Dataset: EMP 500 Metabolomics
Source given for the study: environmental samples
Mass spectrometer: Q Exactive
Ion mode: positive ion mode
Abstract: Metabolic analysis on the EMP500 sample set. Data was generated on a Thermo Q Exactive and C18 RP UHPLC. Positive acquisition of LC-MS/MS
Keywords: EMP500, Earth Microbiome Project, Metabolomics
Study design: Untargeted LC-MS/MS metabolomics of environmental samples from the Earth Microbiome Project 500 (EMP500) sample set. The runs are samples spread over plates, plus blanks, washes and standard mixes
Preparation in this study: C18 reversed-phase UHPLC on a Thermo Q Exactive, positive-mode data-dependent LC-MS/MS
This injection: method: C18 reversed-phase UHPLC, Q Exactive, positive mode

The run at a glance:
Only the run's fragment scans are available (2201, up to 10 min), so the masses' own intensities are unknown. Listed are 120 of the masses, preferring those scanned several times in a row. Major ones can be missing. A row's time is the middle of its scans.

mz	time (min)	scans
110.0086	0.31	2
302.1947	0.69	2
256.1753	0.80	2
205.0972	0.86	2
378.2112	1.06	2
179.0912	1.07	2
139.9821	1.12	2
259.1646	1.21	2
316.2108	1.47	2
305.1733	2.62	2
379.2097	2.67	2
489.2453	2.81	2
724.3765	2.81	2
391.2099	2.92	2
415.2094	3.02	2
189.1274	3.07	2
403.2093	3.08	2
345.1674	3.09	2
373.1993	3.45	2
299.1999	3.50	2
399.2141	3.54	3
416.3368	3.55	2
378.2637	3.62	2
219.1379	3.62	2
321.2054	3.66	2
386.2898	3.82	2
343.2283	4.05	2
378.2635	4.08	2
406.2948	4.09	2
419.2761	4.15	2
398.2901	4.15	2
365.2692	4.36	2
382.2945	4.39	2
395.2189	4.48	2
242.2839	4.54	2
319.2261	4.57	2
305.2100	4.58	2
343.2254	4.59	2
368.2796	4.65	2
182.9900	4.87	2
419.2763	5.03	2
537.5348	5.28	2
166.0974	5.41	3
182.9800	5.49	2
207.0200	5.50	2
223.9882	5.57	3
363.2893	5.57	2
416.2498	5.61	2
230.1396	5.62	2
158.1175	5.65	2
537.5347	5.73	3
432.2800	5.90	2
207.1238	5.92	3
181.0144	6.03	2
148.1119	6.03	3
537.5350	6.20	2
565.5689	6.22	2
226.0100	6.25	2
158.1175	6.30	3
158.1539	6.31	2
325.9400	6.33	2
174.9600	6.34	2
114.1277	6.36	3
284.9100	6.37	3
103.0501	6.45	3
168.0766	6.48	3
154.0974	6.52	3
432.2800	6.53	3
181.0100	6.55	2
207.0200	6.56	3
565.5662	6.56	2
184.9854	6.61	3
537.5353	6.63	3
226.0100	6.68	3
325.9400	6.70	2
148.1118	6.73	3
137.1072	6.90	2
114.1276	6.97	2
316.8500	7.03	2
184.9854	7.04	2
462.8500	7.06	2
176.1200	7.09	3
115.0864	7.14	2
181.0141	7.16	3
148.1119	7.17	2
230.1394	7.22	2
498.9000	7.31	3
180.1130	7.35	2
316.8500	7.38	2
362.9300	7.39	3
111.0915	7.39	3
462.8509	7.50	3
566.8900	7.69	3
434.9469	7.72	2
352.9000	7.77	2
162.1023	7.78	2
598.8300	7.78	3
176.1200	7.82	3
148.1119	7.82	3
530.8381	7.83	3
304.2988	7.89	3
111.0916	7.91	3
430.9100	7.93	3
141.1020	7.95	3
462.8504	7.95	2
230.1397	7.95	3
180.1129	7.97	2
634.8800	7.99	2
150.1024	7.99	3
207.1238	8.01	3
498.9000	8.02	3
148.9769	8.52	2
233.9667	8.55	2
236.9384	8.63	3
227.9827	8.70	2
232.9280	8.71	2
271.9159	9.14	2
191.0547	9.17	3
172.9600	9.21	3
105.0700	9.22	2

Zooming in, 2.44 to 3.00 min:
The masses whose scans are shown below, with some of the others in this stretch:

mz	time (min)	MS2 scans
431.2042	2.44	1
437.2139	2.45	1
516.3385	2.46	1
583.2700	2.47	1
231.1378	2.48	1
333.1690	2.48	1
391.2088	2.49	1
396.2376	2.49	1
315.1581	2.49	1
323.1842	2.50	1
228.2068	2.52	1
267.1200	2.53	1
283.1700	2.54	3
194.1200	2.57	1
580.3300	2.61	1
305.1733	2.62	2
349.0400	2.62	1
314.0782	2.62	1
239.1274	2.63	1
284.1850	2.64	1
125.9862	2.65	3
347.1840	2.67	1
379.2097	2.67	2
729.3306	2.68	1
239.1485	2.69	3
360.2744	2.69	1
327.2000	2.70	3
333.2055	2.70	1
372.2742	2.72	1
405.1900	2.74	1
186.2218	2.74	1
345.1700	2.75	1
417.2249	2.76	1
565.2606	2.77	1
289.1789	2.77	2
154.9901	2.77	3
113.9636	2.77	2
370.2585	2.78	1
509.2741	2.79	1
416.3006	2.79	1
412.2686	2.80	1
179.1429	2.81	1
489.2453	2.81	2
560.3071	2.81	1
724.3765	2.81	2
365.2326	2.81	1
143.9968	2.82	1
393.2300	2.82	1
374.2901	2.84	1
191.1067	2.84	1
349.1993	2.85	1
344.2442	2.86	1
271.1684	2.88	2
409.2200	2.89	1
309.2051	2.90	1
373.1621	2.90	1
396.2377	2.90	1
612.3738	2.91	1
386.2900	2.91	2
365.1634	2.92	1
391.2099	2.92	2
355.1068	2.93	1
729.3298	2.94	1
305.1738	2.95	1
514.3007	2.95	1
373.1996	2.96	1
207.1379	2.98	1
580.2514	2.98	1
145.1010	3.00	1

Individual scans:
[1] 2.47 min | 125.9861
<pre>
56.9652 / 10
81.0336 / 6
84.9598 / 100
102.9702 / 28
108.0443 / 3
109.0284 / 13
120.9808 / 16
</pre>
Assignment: Reads as calcium adduct ion (CaC3H4NO2+). (p = 0.65)

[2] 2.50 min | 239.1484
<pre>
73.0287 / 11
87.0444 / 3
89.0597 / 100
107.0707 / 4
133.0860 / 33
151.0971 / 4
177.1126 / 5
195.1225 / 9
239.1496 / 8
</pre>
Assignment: The ion is C10H23O6+. (p = 1.00). Class: Organooxygen compounds.
Peak formulas, by exact mass:
- 73.0287 C3H5O2+
- 89.0597 C4H9O2+
- 133.0860 C6H13O3+
- 177.1126 C8H17O4+ (loss of C2H6O2)
- 195.1225 C8H19O5+ (loss of C2H4O)
- 239.1496 C10H23O6+ precursor

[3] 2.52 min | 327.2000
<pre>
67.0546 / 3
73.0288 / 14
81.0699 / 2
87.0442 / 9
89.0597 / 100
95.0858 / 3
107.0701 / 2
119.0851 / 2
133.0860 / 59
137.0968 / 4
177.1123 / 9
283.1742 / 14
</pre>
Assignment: [M+H]+ of C14H30O8, probably heptaethylene glycol, OCCOCCOCCOCCOCCOCCOCCO. (p = 0.73). Class: Organooxygen compounds.
Peak formulas, by exact mass:
- 73.0288 C3H5O2+
- 87.0442 C4H7O2+
- 89.0597 C4H9O2+
- 133.0860 C6H13O3+
- 137.0968 C9H13O+
- 177.1123 C8H17O4+
- 283.1742 C12H27O7+ (loss of C2H4O)
Candidates for C14H30O8 [M+H]+, with the chance of each:
- heptaethylene glycol, OCCOCCOCCOCCOCCOCCOCCO, p=0.73
- none of these, p=0.27

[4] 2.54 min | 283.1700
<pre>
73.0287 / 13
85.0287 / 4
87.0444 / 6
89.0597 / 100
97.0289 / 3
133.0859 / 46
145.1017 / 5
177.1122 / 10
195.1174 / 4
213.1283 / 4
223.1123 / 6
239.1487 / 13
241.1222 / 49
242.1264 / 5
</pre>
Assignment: Fragments with one fitting formula: 145.1017 C11H13+, 133.0859 C6H13O3+, 89.0597 C4H9O2+, 87.0444 C4H7O2+, 73.0287 C3H5O2+.

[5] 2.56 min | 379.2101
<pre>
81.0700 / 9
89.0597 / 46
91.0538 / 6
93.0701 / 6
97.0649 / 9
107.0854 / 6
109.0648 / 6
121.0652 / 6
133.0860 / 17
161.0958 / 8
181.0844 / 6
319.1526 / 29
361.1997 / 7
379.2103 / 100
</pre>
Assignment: Losses from the precursor: H2O to 361.1997. Fragments with one fitting formula: 133.0860 C6H13O3+, 121.0652 C8H9O+, 109.0648 C7H9O+, 107.0854 C8H11+, 97.0649 C6H9O+, 93.0701 C7H9+, 91.0538 C7H7+, 89.0597 C4H9O2+, 81.0700 C6H9+.

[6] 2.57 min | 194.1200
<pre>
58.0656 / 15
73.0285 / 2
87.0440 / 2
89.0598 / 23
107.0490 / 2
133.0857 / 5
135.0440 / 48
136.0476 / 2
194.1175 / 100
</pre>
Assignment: Likely formula C11H15NO2 ([M+H]+, ion C11H16NO2+). (p = 0.83).
Peak formulas, by exact mass:
- 58.0656 C3H8N+
- 107.0490 C7H7O+ (loss of C4H9NO)
- 135.0440 C8H7O2+ (loss of C3H9N)
- 194.1175 C11H16NO2+ precursor
Candidates for C11H15NO2 [M+H]+, with the chance of each:
- Butyl 4-aminobenzoate, CCCCOC(=O)c1ccc(N)cc1, p=0.20
- pentyl pyridine-4-carboxylate, CCCCCOC(=O)c1ccncc1, p=0.04
- none of these, p=0.76

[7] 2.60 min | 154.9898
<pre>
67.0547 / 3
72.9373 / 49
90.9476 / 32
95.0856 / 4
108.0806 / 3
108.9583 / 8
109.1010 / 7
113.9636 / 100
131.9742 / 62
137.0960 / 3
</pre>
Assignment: Likely inorganic or metal-containing ion. (p = 0.80)

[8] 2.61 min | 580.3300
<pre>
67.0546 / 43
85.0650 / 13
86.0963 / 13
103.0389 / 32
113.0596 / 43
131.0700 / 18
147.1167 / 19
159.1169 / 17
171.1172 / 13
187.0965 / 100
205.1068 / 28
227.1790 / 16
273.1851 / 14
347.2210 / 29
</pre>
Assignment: Likely formula C27H46O12 ([M+NH4]+, ion C27H50NO12+). (p = 0.97).
Peak formulas, by exact mass:
- 67.0546 C5H7+
- 85.0650 C5H9O+
- 103.0389 C4H7O3+
- 113.0596 C6H9O2+
- 131.0700 C6H11O3+
- 147.1167 C11H15+
- 159.1169 C12H15+
- 171.1172 C13H15+
- 187.0965 C9H15O4+
- 205.1068 C9H17O5+
- 227.1790 C17H23+
- 273.1851 C18H25O2+

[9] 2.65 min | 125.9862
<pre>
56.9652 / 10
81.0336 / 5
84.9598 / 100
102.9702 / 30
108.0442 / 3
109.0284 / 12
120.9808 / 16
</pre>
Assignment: Reads as calcium adduct ion (CaC3H4NO2+). (p = 0.65)

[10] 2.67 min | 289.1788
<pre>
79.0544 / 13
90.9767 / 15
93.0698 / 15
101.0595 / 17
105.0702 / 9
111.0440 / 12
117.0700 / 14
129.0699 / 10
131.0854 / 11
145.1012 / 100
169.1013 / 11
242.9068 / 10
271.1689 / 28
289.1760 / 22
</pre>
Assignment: The ion is C18H25O3+. (p = 0.99).
Peak formulas, by exact mass:
- 79.0544 C6H7+
- 93.0698 C7H9+
- 101.0595 C5H9O2+
- 105.0702 C8H9+
- 111.0440 C6H7O2+
- 117.0700 C9H9+
- 129.0699 C10H9+
- 131.0854 C10H11+
- 145.1012 C11H13+
- 169.1013 C13H13+
- 271.1689 C18H23O2+ (loss of H2O)

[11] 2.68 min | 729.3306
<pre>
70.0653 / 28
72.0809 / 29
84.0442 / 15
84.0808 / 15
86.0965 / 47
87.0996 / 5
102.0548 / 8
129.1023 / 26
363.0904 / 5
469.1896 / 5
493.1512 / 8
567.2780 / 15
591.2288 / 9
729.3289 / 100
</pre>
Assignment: Losses from the precursor: C6H10O5 to 567.2780. Fragments with one fitting formula: 129.1023 C6H13N2O+, 102.0548 C4H8NO2+, 86.0965 C5H12N+, 84.0808 C5H10N+, 84.0442 C4H6NO+, 72.0809 C4H10N+, 70.0653 C4H8N+.

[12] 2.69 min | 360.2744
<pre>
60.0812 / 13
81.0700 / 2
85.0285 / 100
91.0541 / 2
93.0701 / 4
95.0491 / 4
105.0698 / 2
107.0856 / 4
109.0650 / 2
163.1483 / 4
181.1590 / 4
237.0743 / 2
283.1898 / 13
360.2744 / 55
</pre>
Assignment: Lipid: CAR 12:0;O (C19H37NO5, [M+H]+).
Peak formulas, by exact mass:
- 60.0812 C3H10N+
- 85.0285 C4H5O2+
- 93.0701 C7H9+
- 163.1483 C12H19+
- 283.1898 C16H27O4+
- 360.2744 C19H38NO5+ precursor

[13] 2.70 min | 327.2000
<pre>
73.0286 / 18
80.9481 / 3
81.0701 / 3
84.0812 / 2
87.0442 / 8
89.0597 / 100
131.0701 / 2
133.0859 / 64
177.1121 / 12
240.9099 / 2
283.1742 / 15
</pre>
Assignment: [M+H]+ of C14H30O8, probably heptaethylene glycol, OCCOCCOCCOCCOCCOCCOCCO. (p = 0.73). Class: Organooxygen compounds.
Peak formulas, by exact mass:
- 73.0286 C3H5O2+
- 87.0442 C4H7O2+
- 89.0597 C4H9O2+
- 133.0859 C6H13O3+
- 177.1121 C8H17O4+
- 283.1742 C12H27O7+ (loss of C2H4O)
Candidates for C14H30O8 [M+H]+, with the chance of each:
- heptaethylene glycol, OCCOCCOCCOCCOCCOCCOCCO, p=0.73
- none of these, p=0.27

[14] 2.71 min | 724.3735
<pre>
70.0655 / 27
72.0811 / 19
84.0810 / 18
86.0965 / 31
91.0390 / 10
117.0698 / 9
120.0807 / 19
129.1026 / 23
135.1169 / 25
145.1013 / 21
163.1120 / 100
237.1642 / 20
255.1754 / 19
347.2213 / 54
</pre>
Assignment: Formula candidates: C33H58NO16+ 0.72. Assuming C33H58NO16+: assigned product ions: 347.2213 C21H31O4+, 255.1754 C18H23O+, 237.1642 C18H21+, 163.1120 C11H15O+, 145.1013 C11H13+, 135.1169 C10H15+, 117.0698 C9H9+, 91.0390 C3H7O3+.

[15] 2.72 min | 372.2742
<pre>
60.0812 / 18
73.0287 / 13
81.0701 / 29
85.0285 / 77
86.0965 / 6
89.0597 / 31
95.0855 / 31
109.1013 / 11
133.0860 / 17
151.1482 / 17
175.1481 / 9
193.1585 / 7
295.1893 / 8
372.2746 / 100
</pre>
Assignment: CAR 13:1;O, C20H37NO5, [M+H]+; acylcarnitine by its class-specific fragments.
Peak formulas, by exact mass:
- 60.0812 C3H10N+
- 73.0287 C3H5O2+
- 81.0701 C6H9+
- 85.0285 C4H5O2+
- 86.0965 C5H12N+
- 95.0855 C7H11+
- 109.1013 C8H13+
- 151.1482 C11H19+
- 175.1481 C13H19+
- 193.1585 C13H21O+
- 295.1893 C17H27O4+
- 372.2746 C20H38NO5+ precursor

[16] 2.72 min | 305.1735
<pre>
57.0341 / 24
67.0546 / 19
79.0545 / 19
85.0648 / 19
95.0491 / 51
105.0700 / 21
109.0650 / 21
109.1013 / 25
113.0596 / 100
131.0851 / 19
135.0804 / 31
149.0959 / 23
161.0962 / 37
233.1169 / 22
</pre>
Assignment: The ion is C18H25O4+. (p = 1.00).
Peak formulas, by exact mass:
- 57.0341 C3H5O+
- 67.0546 C5H7+
- 79.0545 C6H7+
- 85.0648 C5H9O+
- 95.0491 C6H7O+
- 105.0700 C8H9+
- 109.0650 C7H9O+
- 109.1013 C8H13+
- 113.0596 C6H9O2+
- 131.0851 C10H11+
- 135.0804 C9H11O+
- 149.0959 C10H13O+
- 161.0962 C11H13O+
- 233.1169 C14H17O3+ (loss of C4H8O)

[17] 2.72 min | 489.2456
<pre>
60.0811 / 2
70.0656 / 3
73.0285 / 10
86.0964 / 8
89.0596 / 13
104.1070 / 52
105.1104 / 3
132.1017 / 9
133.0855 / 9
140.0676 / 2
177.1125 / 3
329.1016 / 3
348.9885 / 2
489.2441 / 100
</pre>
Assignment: Fragments with one fitting formula: 104.1070 C5H14NO+, 89.0596 C4H9O2+, 86.0964 C5H12N+, 73.0285 C3H5O2+.

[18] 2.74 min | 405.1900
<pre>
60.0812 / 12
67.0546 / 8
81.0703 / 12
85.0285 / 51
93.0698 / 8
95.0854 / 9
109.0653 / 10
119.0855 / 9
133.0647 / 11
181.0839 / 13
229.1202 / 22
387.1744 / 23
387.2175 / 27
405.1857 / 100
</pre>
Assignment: Fragments with one fitting formula: 119.0855 C9H11+, 109.0653 C7H9O+, 95.0854 C7H11+, 93.0698 C7H9+, 85.0285 C4H5O2+, 81.0703 C6H9+, 67.0546 C5H7+, 60.0812 C3H10N+.

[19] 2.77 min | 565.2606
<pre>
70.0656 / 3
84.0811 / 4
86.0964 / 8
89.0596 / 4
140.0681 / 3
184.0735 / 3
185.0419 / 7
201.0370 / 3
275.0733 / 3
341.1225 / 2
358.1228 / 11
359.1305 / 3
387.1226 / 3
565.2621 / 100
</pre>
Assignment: Fragments with one fitting formula: 89.0596 C4H9O2+, 86.0964 C5H12N+, 84.0811 C5H10N+, 70.0656 C4H8N+.

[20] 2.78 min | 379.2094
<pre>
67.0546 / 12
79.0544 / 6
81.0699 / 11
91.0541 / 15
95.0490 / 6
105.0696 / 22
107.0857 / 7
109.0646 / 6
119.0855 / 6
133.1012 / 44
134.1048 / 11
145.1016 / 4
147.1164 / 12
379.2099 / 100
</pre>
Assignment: The ion is C21H31O6+. A better scan would help confirm this. (p = 0.90).
Peak formulas, by exact mass:
- 67.0546 C5H7+
- 79.0544 C6H7+
- 81.0699 C6H9+
- 91.0541 C7H7+
- 95.0490 C6H7O+
- 105.0696 C8H9+
- 107.0857 C8H11+
- 109.0646 C7H9O+
- 119.0855 C9H11+
- 133.1012 C10H13+
- 145.1016 C11H13+
- 147.1164 C11H15+
- 379.2099 C21H31O6+ precursor

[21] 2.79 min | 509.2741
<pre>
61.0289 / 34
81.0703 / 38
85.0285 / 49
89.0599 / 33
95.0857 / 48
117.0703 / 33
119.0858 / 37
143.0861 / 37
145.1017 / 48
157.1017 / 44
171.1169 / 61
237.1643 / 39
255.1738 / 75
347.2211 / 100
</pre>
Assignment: Losses from the precursor: C6H10O5 to 347.2211. Fragments with one fitting formula: 171.1169 C13H15+, 157.1017 C12H13+, 145.1017 C11H13+, 143.0861 C11H11+, 119.0858 C9H11+, 117.0703 C9H9+, 95.0857 C7H11+, 89.0599 C4H9O2+, 85.0285 C4H5O2+, 81.0703 C6H9+, 61.0289 C2H5O2+.

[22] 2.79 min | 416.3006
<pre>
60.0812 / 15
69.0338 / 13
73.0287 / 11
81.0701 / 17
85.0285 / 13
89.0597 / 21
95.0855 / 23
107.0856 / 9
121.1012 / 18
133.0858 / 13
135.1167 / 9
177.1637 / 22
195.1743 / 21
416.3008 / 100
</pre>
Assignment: Fragments are those of a acylcarnitine. Mass fits CAR 15:1;O2, C22H41NO6, as [M+H]+. The places of the oxygens and of any double bond are not determined.
Peak formulas, by exact mass:
- 60.0812 C3H10N+
- 69.0338 C4H5O+
- 73.0287 C3H5O2+
- 81.0701 C6H9+
- 85.0285 C4H5O2+
- 95.0855 C7H11+
- 107.0856 C8H11+
- 121.1012 C9H13+
- 135.1167 C10H15+
- 177.1637 C13H21+
- 195.1743 C13H23O+
- 416.3008 C22H42NO6+ precursor

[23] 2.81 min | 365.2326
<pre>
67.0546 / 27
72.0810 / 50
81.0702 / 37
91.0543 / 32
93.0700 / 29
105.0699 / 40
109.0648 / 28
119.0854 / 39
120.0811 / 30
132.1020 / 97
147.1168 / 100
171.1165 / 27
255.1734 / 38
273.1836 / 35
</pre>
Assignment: Fragments with one fitting formula: 171.1165 C13H15+, 147.1168 C11H15+, 132.1020 C6H14NO2+, 120.0811 C8H10N+, 119.0854 C9H11+, 109.0648 C7H9O+, 105.0699 C8H9+, 93.0700 C7H9+, 91.0543 C7H7+, 81.0702 C6H9+, 72.0810 C4H10N+, 67.0546 C5H7+.

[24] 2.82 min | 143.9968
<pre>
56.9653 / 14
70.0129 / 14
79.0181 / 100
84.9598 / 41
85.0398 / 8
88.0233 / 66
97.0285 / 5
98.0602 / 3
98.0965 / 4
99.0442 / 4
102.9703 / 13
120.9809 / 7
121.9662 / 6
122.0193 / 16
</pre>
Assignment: Fragments with one fitting formula: 79.0181 C5H3O+.

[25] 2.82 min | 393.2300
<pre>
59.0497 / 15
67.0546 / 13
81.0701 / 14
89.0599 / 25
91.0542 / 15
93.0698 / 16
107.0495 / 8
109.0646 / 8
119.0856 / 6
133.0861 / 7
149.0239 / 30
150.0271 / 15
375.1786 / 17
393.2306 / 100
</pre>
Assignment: Fragments with one fitting formula: 133.0861 C6H13O3+, 119.0856 C9H11+, 107.0495 C7H7O+, 93.0698 C7H9+, 91.0542 C7H7+, 89.0599 C4H9O2+, 81.0701 C6H9+, 67.0546 C5H7+, 59.0497 C3H7O+.

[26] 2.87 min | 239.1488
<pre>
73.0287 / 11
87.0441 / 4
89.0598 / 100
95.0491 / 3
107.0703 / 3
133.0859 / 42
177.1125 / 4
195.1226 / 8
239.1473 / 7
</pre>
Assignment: The ion is C10H23O6+. (p = 1.00). Class: Organooxygen compounds. May be an in-source fragment.
Peak formulas, by exact mass:
- 73.0287 C3H5O2+
- 87.0441 C4H7O2+
- 89.0598 C4H9O2+
- 133.0859 C6H13O3+
- 177.1125 C8H17O4+ (loss of C2H6O2)
- 195.1226 C8H19O5+ (loss of C2H4O)
- 239.1473 C10H23O6+ precursor

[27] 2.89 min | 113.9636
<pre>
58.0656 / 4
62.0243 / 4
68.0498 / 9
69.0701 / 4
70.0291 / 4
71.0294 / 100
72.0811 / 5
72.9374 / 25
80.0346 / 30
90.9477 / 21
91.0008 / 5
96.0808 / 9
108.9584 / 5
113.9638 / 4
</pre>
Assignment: Reads as iron adduct ion (FeC2H4NO+). A better scan would help confirm this. (p = 0.95)

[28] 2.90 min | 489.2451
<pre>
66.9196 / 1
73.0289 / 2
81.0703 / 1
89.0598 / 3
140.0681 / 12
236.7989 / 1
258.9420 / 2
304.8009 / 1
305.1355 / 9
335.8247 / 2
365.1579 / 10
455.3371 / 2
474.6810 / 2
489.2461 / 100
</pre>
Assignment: Tentative composition C25H38NaO8+. Another ion of the same compound would help confirm this. (p = 0.84).
Peak formulas, by exact mass:
- 73.0289 C3H5O2+
- 81.0703 C6H9+
- 89.0598 C4H9O2+
- 305.1355 C15H22NaO5+
- 489.2461 C25H38NaO8+ precursor

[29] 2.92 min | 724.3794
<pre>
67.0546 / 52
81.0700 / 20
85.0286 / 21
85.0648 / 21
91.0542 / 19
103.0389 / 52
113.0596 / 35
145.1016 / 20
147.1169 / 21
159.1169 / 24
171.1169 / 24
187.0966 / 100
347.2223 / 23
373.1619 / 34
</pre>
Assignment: Fragments with one fitting formula: 171.1169 C13H15+, 159.1169 C12H15+, 147.1169 C11H15+, 145.1016 C11H13+, 113.0596 C6H9O2+, 103.0389 C4H7O3+, 91.0542 C7H7+, 85.0648 C5H9O+, 85.0286 C4H5O2+, 81.0700 C6H9+, 67.0546 C5H7+. Formula candidates: C39H54N3O10+ 0.10.

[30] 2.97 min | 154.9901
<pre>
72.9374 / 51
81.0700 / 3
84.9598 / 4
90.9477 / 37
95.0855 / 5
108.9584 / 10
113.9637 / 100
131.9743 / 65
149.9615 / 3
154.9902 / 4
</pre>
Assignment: Likely inorganic or metal-containing ion. (p = 0.80)

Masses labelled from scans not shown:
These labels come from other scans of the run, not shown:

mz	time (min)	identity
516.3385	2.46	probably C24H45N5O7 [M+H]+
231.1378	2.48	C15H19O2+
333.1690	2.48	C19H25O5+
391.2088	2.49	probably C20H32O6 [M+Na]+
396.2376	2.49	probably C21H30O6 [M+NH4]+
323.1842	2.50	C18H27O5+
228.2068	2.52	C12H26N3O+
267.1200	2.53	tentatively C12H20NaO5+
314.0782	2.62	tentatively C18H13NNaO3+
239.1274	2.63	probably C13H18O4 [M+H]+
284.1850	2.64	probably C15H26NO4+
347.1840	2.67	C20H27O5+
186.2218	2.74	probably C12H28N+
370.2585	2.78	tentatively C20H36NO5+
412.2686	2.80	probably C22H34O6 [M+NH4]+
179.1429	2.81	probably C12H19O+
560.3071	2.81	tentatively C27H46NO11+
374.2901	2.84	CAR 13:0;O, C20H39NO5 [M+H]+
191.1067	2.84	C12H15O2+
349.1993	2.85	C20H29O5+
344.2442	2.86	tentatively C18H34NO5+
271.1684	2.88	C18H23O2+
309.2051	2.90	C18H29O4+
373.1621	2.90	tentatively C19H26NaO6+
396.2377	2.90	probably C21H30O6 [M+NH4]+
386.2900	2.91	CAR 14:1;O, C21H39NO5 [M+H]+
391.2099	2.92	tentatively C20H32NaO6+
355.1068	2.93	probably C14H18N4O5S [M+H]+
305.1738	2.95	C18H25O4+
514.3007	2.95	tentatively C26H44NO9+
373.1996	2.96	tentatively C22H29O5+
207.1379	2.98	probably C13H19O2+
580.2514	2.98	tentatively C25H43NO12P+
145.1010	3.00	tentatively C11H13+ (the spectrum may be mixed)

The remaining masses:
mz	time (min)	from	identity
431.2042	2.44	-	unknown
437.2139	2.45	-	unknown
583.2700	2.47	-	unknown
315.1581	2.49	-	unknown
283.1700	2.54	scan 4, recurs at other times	unknown (perhaps background, or a peak's tail)
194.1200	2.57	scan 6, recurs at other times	probably C11H15NO2 [M+H]+ (perhaps background, or a peak's tail)
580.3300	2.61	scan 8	probably C27H46O12 [M+NH4]+
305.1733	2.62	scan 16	C18H25O4+
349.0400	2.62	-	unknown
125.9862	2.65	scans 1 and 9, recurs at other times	probably a calcium adduct ion (perhaps background, or a peak's tail)
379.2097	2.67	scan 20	probably C21H31O6+
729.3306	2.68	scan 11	unknown
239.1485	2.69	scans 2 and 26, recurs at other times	C10H23O6+ (perhaps background, or a peak's tail)
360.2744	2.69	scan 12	CAR 12:0;O, C19H37NO5 [M+H]+
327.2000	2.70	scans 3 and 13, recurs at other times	likely heptaethylene glycol, C14H30O8 [M+H]+, usually a lab contaminant (perhaps background, or a peak's tail)
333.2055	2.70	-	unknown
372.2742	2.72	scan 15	CAR 13:1;O, C20H37NO5 [M+H]+
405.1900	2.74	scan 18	unknown
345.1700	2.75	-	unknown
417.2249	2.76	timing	probably [M+Na]+ of the molecule that gives 412.2686 (C22H34O6)
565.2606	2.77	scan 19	unknown
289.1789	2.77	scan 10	C18H25O3+
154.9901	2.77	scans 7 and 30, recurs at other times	probably an inorganic or metal-containing ion (perhaps background, or a peak's tail)
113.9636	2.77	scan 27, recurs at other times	probably an iron adduct ion (perhaps background, or a peak's tail)
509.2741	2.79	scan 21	unknown
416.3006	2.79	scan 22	CAR 15:1;O2, C22H41NO6 [M+H]+
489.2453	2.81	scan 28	tentatively C25H38NaO8+
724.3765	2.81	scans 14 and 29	unknown
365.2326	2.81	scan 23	unknown
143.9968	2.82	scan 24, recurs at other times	unknown (perhaps background, or a peak's tail)
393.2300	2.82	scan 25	unknown
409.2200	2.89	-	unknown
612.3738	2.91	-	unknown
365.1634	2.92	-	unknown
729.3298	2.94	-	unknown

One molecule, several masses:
- At 2.80 min, 2 masses probably come from one molecule, C22H34O6: 412.2686 [M+NH4]+ and 417.2249 [M+Na]+.